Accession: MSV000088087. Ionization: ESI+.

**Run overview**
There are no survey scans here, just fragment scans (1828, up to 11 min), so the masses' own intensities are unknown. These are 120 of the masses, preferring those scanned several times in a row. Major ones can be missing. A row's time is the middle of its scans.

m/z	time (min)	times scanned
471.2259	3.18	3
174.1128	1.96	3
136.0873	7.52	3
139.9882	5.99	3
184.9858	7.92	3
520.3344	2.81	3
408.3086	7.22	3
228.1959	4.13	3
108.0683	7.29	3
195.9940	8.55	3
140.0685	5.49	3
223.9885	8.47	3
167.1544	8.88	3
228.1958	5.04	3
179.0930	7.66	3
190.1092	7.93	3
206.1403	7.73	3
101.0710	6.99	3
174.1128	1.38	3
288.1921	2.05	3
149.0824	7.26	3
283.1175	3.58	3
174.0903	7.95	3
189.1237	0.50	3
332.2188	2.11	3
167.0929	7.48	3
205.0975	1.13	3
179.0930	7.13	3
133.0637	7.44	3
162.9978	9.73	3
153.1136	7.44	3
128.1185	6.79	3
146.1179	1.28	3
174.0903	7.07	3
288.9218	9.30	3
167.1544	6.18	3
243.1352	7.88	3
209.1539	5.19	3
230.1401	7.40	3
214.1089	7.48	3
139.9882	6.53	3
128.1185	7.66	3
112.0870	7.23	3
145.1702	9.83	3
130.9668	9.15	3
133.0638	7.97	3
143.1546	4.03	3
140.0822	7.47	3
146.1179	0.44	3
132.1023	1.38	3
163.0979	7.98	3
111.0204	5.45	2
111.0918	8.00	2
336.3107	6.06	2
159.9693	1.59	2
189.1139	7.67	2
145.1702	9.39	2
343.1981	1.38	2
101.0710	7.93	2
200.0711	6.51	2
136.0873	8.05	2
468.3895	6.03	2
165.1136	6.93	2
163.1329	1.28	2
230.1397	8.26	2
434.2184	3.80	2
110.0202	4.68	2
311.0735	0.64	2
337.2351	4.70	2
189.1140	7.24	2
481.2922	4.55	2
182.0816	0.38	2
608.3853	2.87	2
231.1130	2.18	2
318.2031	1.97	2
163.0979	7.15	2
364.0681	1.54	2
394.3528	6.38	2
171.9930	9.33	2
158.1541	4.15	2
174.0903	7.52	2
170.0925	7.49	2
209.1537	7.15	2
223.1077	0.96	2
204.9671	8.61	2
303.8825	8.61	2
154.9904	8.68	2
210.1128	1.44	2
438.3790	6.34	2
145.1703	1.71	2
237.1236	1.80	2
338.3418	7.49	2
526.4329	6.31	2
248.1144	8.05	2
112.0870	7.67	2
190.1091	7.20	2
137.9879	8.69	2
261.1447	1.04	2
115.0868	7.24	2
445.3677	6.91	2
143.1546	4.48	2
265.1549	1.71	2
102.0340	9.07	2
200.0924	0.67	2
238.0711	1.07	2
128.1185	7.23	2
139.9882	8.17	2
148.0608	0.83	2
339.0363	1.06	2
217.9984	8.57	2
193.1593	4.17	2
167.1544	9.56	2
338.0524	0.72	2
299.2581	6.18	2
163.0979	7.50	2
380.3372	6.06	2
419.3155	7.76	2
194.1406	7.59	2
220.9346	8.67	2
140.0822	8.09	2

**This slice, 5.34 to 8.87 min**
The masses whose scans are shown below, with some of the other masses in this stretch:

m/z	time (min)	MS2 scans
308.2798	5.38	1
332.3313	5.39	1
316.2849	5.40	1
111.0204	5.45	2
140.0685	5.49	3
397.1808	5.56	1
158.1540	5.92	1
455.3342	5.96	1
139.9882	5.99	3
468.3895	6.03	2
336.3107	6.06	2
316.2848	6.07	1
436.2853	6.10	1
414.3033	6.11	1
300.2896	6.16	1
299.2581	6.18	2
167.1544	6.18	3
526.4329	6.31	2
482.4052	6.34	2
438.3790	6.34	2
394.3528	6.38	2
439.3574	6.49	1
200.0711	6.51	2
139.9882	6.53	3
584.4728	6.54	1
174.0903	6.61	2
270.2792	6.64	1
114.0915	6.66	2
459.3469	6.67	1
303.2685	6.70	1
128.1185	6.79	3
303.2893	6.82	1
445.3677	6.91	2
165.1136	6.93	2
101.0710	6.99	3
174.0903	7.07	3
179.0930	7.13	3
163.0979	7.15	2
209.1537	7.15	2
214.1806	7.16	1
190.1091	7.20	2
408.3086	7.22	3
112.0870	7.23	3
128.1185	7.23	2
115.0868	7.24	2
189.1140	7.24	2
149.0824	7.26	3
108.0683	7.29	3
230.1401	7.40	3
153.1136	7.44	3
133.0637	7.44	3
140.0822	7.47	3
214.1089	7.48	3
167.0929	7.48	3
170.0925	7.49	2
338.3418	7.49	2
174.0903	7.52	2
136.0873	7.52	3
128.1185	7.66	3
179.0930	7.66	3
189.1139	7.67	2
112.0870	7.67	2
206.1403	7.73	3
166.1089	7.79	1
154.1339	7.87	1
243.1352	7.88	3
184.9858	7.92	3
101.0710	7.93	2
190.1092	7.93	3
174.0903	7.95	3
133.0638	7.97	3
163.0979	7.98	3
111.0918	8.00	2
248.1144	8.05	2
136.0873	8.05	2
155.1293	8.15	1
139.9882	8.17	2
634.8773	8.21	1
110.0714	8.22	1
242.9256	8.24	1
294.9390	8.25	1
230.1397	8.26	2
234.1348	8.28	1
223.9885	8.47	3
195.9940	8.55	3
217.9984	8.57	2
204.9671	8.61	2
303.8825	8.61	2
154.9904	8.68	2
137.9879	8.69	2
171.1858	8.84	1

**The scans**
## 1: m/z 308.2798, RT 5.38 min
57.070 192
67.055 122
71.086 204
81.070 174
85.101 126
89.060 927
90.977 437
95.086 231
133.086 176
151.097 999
Likely formula C16H34O4 ([M+NH4]+, ion C16H38NO4+). Estimated probability 0.94. Likely class: Organooxygen compounds.
Chance of each structure for C16H34O4 [M+NH4]+:
2-[2-(2-decoxyethoxy)ethoxy]ethanol, CCCCCCCCCCOCCOCCOCCO: 49%
2-[2-[2-(8-methylnonoxy)ethoxy]ethoxy]ethanol, CC(C)CCCCCCCOCCOCCOCCO: 14%
2-[2-[2-(3-methylnonoxy)ethoxy]ethoxy]ethanol, CCCCCCC(C)CCOCCOCCOCCO: 6%
2-[2-[2-(7-methylnonoxy)ethoxy]ethoxy]ethanol, CCC(C)CCCCCCOCCOCCOCCO: 4%
not listed: 27%
Fragment ions:
151.097 = C6H15O4+
95.086 = C7H11+
85.101 = C6H13+
81.070 = C6H9+
71.086 = C5H11+
67.055 = C5H7+
57.070 = C4H9+

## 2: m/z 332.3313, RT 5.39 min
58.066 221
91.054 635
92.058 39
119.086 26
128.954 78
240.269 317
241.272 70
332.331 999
Benzyl-dimethyl-tetradecylammonium, CCCCCCCCCCCCCC[N+](C)(C)Cc1ccccc1 or a close isomer (C23H42N, [M]+). Estimated probability 0.96. Likely class: Benzene and substituted derivatives.
Fragment ions:
332.331 = C23H42N+ (precursor)
240.269 = C16H34N+
119.086 = C9H11+
91.054 = C7H7+
58.066 = C3H8N+

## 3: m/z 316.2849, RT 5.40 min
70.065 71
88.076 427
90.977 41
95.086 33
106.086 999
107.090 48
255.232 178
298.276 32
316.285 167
Likely N,N-bis(2-hydroxyethyl)tetradecanamide, CCCCCCCCCCCCCC(=O)N(CCO)CCO or a close isomer (C18H37NO3, [M+H]+). Estimated probability 0.72. Likely class: Fatty Acyls.
Fragment ions:
316.285 = C18H38NO3+ (precursor)
255.232 = C16H31O2+
106.086 = C4H12NO2+
88.076 = C4H10NO+
70.065 = C4H8N+

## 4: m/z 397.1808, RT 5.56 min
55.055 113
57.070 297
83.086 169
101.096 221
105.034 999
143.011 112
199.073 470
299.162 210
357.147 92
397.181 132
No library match. Tentative formulas, best first: C22H30NaO3S+ 0.15. Low-mass fragments fit 101.096 C6H13O+, 83.086 C6H11+, 57.070 C4H9+, 55.055 C4H7+.

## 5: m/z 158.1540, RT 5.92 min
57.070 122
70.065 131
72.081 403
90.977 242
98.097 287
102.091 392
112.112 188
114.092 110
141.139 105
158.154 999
Likely formula C9H19NO ([M+H]+, ion C9H20NO+). Estimated probability 0.83.
Chance of each structure for C9H19NO [M+H]+:
N-(2-methylpropyl)pentanamide, CCCCC(=O)NCC(C)C: 11%
3-methyl-N-(2-methylpropyl)butanamide, CC(C)CNC(=O)CC(C)C: 8%
N,N-dibutylformamide, CCCCN(C=O)CCCC: 4%
not listed: 77%
Fragment ions:
158.154 = C9H20NO+ (precursor)
114.092 = C6H12NO+
112.112 = C7H14N+
102.091 = C5H12NO+
98.097 = C6H12N+
72.081 = C4H10N+
70.065 = C4H8N+
57.070 = C4H9+

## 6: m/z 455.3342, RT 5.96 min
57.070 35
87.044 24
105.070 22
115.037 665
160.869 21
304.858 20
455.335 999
Likely formula C24H48O6 ([M+Na]+, ion C24H48NaO6+). Estimated probability 0.97.
Fragment ions:
455.335 = C24H48NaO6+ (precursor)
115.037 = C3H8NaO3+
57.070 = C4H9+

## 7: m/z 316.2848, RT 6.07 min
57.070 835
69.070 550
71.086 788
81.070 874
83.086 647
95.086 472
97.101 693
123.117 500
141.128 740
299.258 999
Composition C18H38NO3+; not identified further. Estimated probability 1.00. Likely class: Fatty Acyls.
Fragment ions:
299.258 = C18H35O3+
141.128 = C9H17O+
123.117 = C9H15+
97.101 = C7H13+
95.086 = C7H11+
83.086 = C6H11+
81.070 = C6H9+
71.086 = C5H11+
69.070 = C5H9+
57.070 = C4H9+

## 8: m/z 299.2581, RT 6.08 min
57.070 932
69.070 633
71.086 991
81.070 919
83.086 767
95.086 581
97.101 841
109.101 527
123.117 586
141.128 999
Composition C18H35O3+; not identified further. Estimated probability 1.00. Likely class: Fatty Acyls.
Fragment ions:
141.128 = C9H17O+
123.117 = C9H15+
109.101 = C8H13+
97.101 = C7H13+
95.086 = C7H11+
83.086 = C6H11+
81.070 = C6H9+
71.086 = C5H11+
69.070 = C5H9+
57.070 = C4H9+

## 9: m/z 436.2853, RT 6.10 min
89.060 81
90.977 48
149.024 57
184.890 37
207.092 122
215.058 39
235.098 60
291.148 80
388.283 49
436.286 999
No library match. No confident formula. Mass differences fit CH4S to 388.283. Low-mass fragments fit 89.060 C4H9O2+. Possible markers: 89.060 (polyethylene glycol unit).

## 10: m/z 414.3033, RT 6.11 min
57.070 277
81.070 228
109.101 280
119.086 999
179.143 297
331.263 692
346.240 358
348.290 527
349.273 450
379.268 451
Ion formula probably C23H44NO3S+. Estimated probability 0.55.
Fragment ions:
379.268 = C23H39O2S+
349.273 = C22H37O3+
348.290 = C22H38NO2+
331.263 = C22H35O2+
179.143 = C12H19O+
119.086 = C9H11+
109.101 = C8H13+
81.070 = C6H9+
57.070 = C4H9+

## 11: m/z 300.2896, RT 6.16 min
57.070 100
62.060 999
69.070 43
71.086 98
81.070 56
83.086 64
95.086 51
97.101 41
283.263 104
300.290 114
Palmitoylethanolamide, C18H37NO2, [M+H]+, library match (level 2). SMILES CCCCCCCCCCCCCCCC(=O)NCCO Chain, branch and double-bond positions are not determined. (Carboximidic acids and derivatives).
Fragment ions:
300.290 = C18H38NO2+ (precursor)
283.263 = C18H35O2+
97.101 = C7H13+
95.086 = C7H11+
83.086 = C6H11+
81.070 = C6H9+
71.086 = C5H11+
69.070 = C5H9+
62.060 = C2H8NO+
57.070 = C4H9+

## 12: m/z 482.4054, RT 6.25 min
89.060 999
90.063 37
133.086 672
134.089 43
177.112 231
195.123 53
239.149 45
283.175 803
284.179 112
Likely formula C25H52O7 ([M+NH4]+, ion C25H56NO7+). Estimated probability 0.92. Likely class: Organooxygen compounds.
Chance of each structure for C25H52O7 [M+NH4]+:
CCCCCCCCCCCCCOCCOCCOCCOCCOCCOCCO: 28%
CCCCCCCCCCCC(C)OCCOCCOCCOCCOCCOCCO (in silico): 6%
not listed: 66%
Fragment ions:
283.175 = C12H27O7+
239.149 = C10H23O6+
195.123 = C8H19O5+

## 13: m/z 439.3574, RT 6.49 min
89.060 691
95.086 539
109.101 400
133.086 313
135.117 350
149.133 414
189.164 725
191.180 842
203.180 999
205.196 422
Composition C30H47O2+; not identified further. Estimated probability 1.00. Likely class: Prenol lipids.
Fragment ions:
205.196 = C15H25+
203.180 = C15H23+
191.180 = C14H23+
189.164 = C14H21+
149.133 = C11H17+
135.117 = C10H15+
109.101 = C8H13+
95.086 = C7H11+

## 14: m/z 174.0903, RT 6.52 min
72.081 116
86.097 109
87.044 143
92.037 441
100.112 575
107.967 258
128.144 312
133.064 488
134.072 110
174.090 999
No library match. No confident formula. Low-mass fragments fit 134.072 C7H8N3+, 100.112 C6H14N+, 86.097 C5H12N+, 72.081 C4H10N+. Possible markers: 86.097 (leucine or isoleucine immonium).

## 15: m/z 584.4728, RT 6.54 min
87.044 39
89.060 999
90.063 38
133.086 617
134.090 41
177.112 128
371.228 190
Tentatively CCCCCCCCCCCCCCOCCOCCOCCOCCOCCOCCOCCOCCO or a related isomer (C30H62O9, [M+NH4]+). Estimated probability 0.59. Likely class: Organooxygen compounds.
Fragment ions:
371.228 = C16H35O9+
177.112 = C8H17O4+
133.086 = C6H13O3+
89.060 = C4H9O2+

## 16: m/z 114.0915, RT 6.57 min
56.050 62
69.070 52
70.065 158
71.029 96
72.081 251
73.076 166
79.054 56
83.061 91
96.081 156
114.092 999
Composition C6H12NO+; not identified further. Estimated probability 1.00.
Fragment ions:
114.092 = C6H12NO+ (precursor)
96.081 = C6H10N+
79.054 = C6H7+
72.081 = C4H10N+
70.065 = C4H8N+
69.070 = C5H9+
56.050 = C3H6N+

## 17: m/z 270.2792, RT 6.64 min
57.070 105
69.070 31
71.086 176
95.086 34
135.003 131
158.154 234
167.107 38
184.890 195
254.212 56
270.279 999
Likely formula C17H35NO ([M+H]+, ion C17H36NO+). Estimated probability 0.93.
Chance of each structure for C17H35NO [M+H]+:
N-octylnonanamide, CCCCCCCCNC(=O)CCCCCCCC: 14%
N,N-bis(2-ethylhexyl)formamide, CCCCC(CC)CN(C=O)CC(CC)CCCC: 12%
N,N-dioctylformamide, CCCCCCCCN(C=O)CCCCCCCC: 4%
7-methyl-N-octyloctanamide, CCCCCCCCNC(=O)CCCCCC(C)C: 4%
not listed: 66%
Fragment ions:
270.279 = C17H36NO+ (precursor)
158.154 = C9H20NO+
95.086 = C7H11+
71.086 = C5H11+
69.070 = C5H9+
57.070 = C4H9+

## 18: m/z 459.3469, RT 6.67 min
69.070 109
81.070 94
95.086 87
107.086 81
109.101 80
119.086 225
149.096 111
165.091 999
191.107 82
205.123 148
Composition C29H47O4+; not identified further. Estimated probability 1.00. Likely class: Prenol lipids.
Fragment ions:
205.123 = C13H17O2+
191.107 = C12H15O2+
165.091 = C10H13O2+
149.096 = C10H13O+
119.086 = C9H11+
109.101 = C8H13+
107.086 = C8H11+
95.086 = C7H11+
81.070 = C6H9+
69.070 = C5H9+

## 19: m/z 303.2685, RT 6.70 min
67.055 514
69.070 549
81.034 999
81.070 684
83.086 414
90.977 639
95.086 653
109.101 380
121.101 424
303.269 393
Composition C21H35O+; not identified further. Estimated probability 1.00.
Fragment ions:
303.269 = C21H35O+ (precursor)
121.101 = C9H13+
109.101 = C8H13+
95.086 = C7H11+
83.086 = C6H11+
81.070 = C6H9+
81.034 = C5H5O+
69.070 = C5H9+
67.055 = C5H7+

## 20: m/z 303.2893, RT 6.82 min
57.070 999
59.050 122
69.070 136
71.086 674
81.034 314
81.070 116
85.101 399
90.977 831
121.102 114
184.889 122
Likely formula C18H38O3 ([M+H]+, ion C18H39O3+). Estimated probability 0.93.
Fragment ions:
121.102 = C9H13+
85.101 = C6H13+
81.070 = C6H9+
71.086 = C5H11+
69.070 = C5H9+
59.050 = C3H7O+
57.070 = C4H9+

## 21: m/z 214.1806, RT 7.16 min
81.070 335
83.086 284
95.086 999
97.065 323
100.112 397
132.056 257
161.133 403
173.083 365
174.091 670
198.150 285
Composition C12H24NO2+; not identified further. Estimated probability 0.93.
Fragment ions:
198.150 = C11H20NO2+
161.133 = C12H17+
97.065 = C6H9O+
95.086 = C7H11+
83.086 = C6H11+
81.070 = C6H9+

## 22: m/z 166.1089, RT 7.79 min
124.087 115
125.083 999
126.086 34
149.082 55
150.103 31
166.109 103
Composition C7H12N5+; not identified further. Estimated probability 1.00.
Fragment ions:
166.109 = C7H12N5+ (precursor)
149.082 = C7H9N4+
125.083 = C5H9N4+
124.087 = C6H10N3+

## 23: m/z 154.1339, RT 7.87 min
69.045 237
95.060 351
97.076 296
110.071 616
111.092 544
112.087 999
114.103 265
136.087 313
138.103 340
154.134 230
Likely formula C8H15N3 ([M+H]+, ion C8H16N3+). Estimated probability 0.84.
Fragment ions:
154.134 = C8H16N3+ (precursor)
138.103 = C7H12N3+
114.103 = C5H12N3+
112.087 = C5H10N3+
111.092 = C6H11N2+
110.071 = C5H8N3+
97.076 = C5H9N2+
95.060 = C5H7N2+
69.045 = C3H5N2+

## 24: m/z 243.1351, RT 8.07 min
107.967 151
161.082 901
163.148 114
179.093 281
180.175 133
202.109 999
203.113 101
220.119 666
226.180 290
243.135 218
Composition C12H15N6+; not identified further. This ion alone may not settle the call. Estimated probability 0.97.
Fragment ions:
243.135 = C12H15N6+ (precursor)
202.109 = C10H12N5+
161.082 = C8H9N4+

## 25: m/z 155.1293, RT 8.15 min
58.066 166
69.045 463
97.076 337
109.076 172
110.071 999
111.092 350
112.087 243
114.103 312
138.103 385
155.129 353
Composition C7H15N4+; not identified further. Estimated probability 1.00.
Fragment ions:
155.129 = C7H15N4+ (precursor)
138.103 = C7H12N3+
114.103 = C5H12N3+
112.087 = C5H10N3+
111.092 = C6H11N2+
110.071 = C5H8N3+
109.076 = C6H9N2+
97.076 = C5H9N2+
69.045 = C3H5N2+
58.066 = C3H8N+

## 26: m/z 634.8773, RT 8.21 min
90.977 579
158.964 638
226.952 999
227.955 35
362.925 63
Likely salt cluster ion. Estimated probability 0.80.

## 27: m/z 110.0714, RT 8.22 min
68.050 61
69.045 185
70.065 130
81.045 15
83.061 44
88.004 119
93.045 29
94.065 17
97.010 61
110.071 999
Composition C5H8N3+; not identified further. Estimated probability 1.00.
Fragment ions:
110.071 = C5H8N3+ (precursor)
93.045 = C5H5N2+
83.061 = C4H7N2+
81.045 = C4H5N2+
70.065 = C4H8N+
69.045 = C3H5N2+
68.050 = C4H6N+

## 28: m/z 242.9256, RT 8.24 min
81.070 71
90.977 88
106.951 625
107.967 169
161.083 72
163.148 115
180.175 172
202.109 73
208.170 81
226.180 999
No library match. No confident formula.

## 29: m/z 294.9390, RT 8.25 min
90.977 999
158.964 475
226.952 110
Likely salt cluster ion. Estimated probability 0.80.

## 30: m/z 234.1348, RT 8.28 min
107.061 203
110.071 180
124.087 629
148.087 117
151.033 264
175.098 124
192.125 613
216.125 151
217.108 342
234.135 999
Composition C11H16N5O+; not identified further. Estimated probability 0.99.
Fragment ions:
234.135 = C11H16N5O+ (precursor)
217.108 = C11H13N4O+
216.125 = C11H14N5+
192.125 = C9H14N5+
175.098 = C9H11N4+
148.087 = C8H10N3+
124.087 = C6H10N3+
110.071 = C5H8N3+
107.061 = C6H7N2+

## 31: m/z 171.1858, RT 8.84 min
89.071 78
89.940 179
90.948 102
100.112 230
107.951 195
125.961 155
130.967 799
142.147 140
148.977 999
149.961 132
Ion formula probably C10H23N2+. A better scan would help confirm this. Much of the strong signal is not assigned to this ion.

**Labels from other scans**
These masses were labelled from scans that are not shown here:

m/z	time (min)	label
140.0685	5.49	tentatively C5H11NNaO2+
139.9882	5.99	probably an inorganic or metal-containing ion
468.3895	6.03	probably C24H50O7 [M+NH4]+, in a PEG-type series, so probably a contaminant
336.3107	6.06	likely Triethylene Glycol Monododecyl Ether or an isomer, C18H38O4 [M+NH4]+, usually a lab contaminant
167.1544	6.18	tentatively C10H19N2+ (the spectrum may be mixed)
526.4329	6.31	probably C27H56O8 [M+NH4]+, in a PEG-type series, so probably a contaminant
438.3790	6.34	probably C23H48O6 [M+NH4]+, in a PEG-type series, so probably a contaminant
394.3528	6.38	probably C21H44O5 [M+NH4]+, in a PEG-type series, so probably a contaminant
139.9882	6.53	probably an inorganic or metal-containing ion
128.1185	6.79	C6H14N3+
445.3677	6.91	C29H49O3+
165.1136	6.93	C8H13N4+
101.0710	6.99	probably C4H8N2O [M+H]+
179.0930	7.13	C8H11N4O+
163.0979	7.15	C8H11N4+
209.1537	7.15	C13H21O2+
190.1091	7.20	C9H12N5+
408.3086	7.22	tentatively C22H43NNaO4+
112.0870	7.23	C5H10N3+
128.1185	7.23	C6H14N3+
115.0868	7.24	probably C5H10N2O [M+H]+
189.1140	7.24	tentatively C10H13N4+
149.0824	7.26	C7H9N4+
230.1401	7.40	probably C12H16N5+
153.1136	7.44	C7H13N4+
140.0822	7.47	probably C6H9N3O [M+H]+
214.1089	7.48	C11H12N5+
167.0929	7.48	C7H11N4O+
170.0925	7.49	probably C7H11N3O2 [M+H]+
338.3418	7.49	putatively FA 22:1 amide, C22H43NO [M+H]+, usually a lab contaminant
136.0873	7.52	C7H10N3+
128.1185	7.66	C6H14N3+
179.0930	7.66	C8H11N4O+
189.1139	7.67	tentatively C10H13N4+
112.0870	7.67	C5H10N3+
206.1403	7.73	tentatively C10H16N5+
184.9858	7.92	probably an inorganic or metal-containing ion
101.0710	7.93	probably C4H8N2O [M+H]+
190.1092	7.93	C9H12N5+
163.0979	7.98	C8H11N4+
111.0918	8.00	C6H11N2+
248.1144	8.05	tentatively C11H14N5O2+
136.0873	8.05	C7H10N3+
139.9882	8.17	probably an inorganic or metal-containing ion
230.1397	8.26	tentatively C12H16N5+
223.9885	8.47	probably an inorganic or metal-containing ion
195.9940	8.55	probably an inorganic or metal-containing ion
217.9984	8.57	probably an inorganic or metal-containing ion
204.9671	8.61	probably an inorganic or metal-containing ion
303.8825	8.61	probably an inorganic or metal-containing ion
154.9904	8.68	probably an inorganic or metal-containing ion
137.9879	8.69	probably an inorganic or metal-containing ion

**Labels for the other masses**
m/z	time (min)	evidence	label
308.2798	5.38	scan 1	probably C16H34O4 [M+NH4]+
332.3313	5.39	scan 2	Benzyl-dimethyl-tetradecylammonium or an isomer, C23H42N [M]+, usually a lab contaminant
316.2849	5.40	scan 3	likely N,N-bis(2-hydroxyethyl)tetradecanamide or an isomer, C18H37NO3 [M+H]+, usually a lab contaminant
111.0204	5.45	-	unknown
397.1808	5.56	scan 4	unknown
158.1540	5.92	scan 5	probably C9H19NO [M+H]+
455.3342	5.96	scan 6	probably C24H48O6 [M+Na]+
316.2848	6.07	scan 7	C18H38NO3+
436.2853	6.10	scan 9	unknown
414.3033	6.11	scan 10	tentatively C23H44NO3S+
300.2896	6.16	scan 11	putatively Palmitoylethanolamide or an isomer, C18H37NO2 [M+H]+
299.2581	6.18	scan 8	C18H35O3+
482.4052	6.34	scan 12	probably C25H52O7 [M+NH4]+, in a PEG-type series, so probably a contaminant
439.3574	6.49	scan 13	C30H47O2+
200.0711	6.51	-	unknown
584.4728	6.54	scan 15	tentatively CCCCCCCCCCCCCCOCCOCCOCCOCCOCCOCCOCCOCCO or an isomer, C30H62O9 [M+NH4]+, usually a lab contaminant
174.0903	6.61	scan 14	unknown
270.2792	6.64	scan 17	probably C17H35NO [M+H]+
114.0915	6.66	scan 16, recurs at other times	C6H12NO+ (perhaps background, or a peak's tail)
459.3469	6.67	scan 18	C29H47O4+
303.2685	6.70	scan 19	C21H35O+
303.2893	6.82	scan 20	probably C18H38O3 [M+H]+
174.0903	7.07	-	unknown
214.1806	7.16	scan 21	C12H24NO2+
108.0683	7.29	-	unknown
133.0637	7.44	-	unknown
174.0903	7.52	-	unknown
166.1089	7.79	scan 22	C7H12N5+
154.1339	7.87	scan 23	probably C8H15N3 [M+H]+
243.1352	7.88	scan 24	probably C12H15N6+
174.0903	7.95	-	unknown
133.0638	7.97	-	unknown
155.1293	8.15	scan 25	C7H15N4+
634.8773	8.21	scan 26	probably a salt cluster ion
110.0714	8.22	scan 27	C5H8N3+
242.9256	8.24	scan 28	unknown
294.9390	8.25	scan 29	probably a salt cluster ion
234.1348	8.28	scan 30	C11H16N5O+
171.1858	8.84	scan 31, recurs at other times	tentatively C10H23N2+ (the spectrum may be mixed) (perhaps background, or a peak's tail)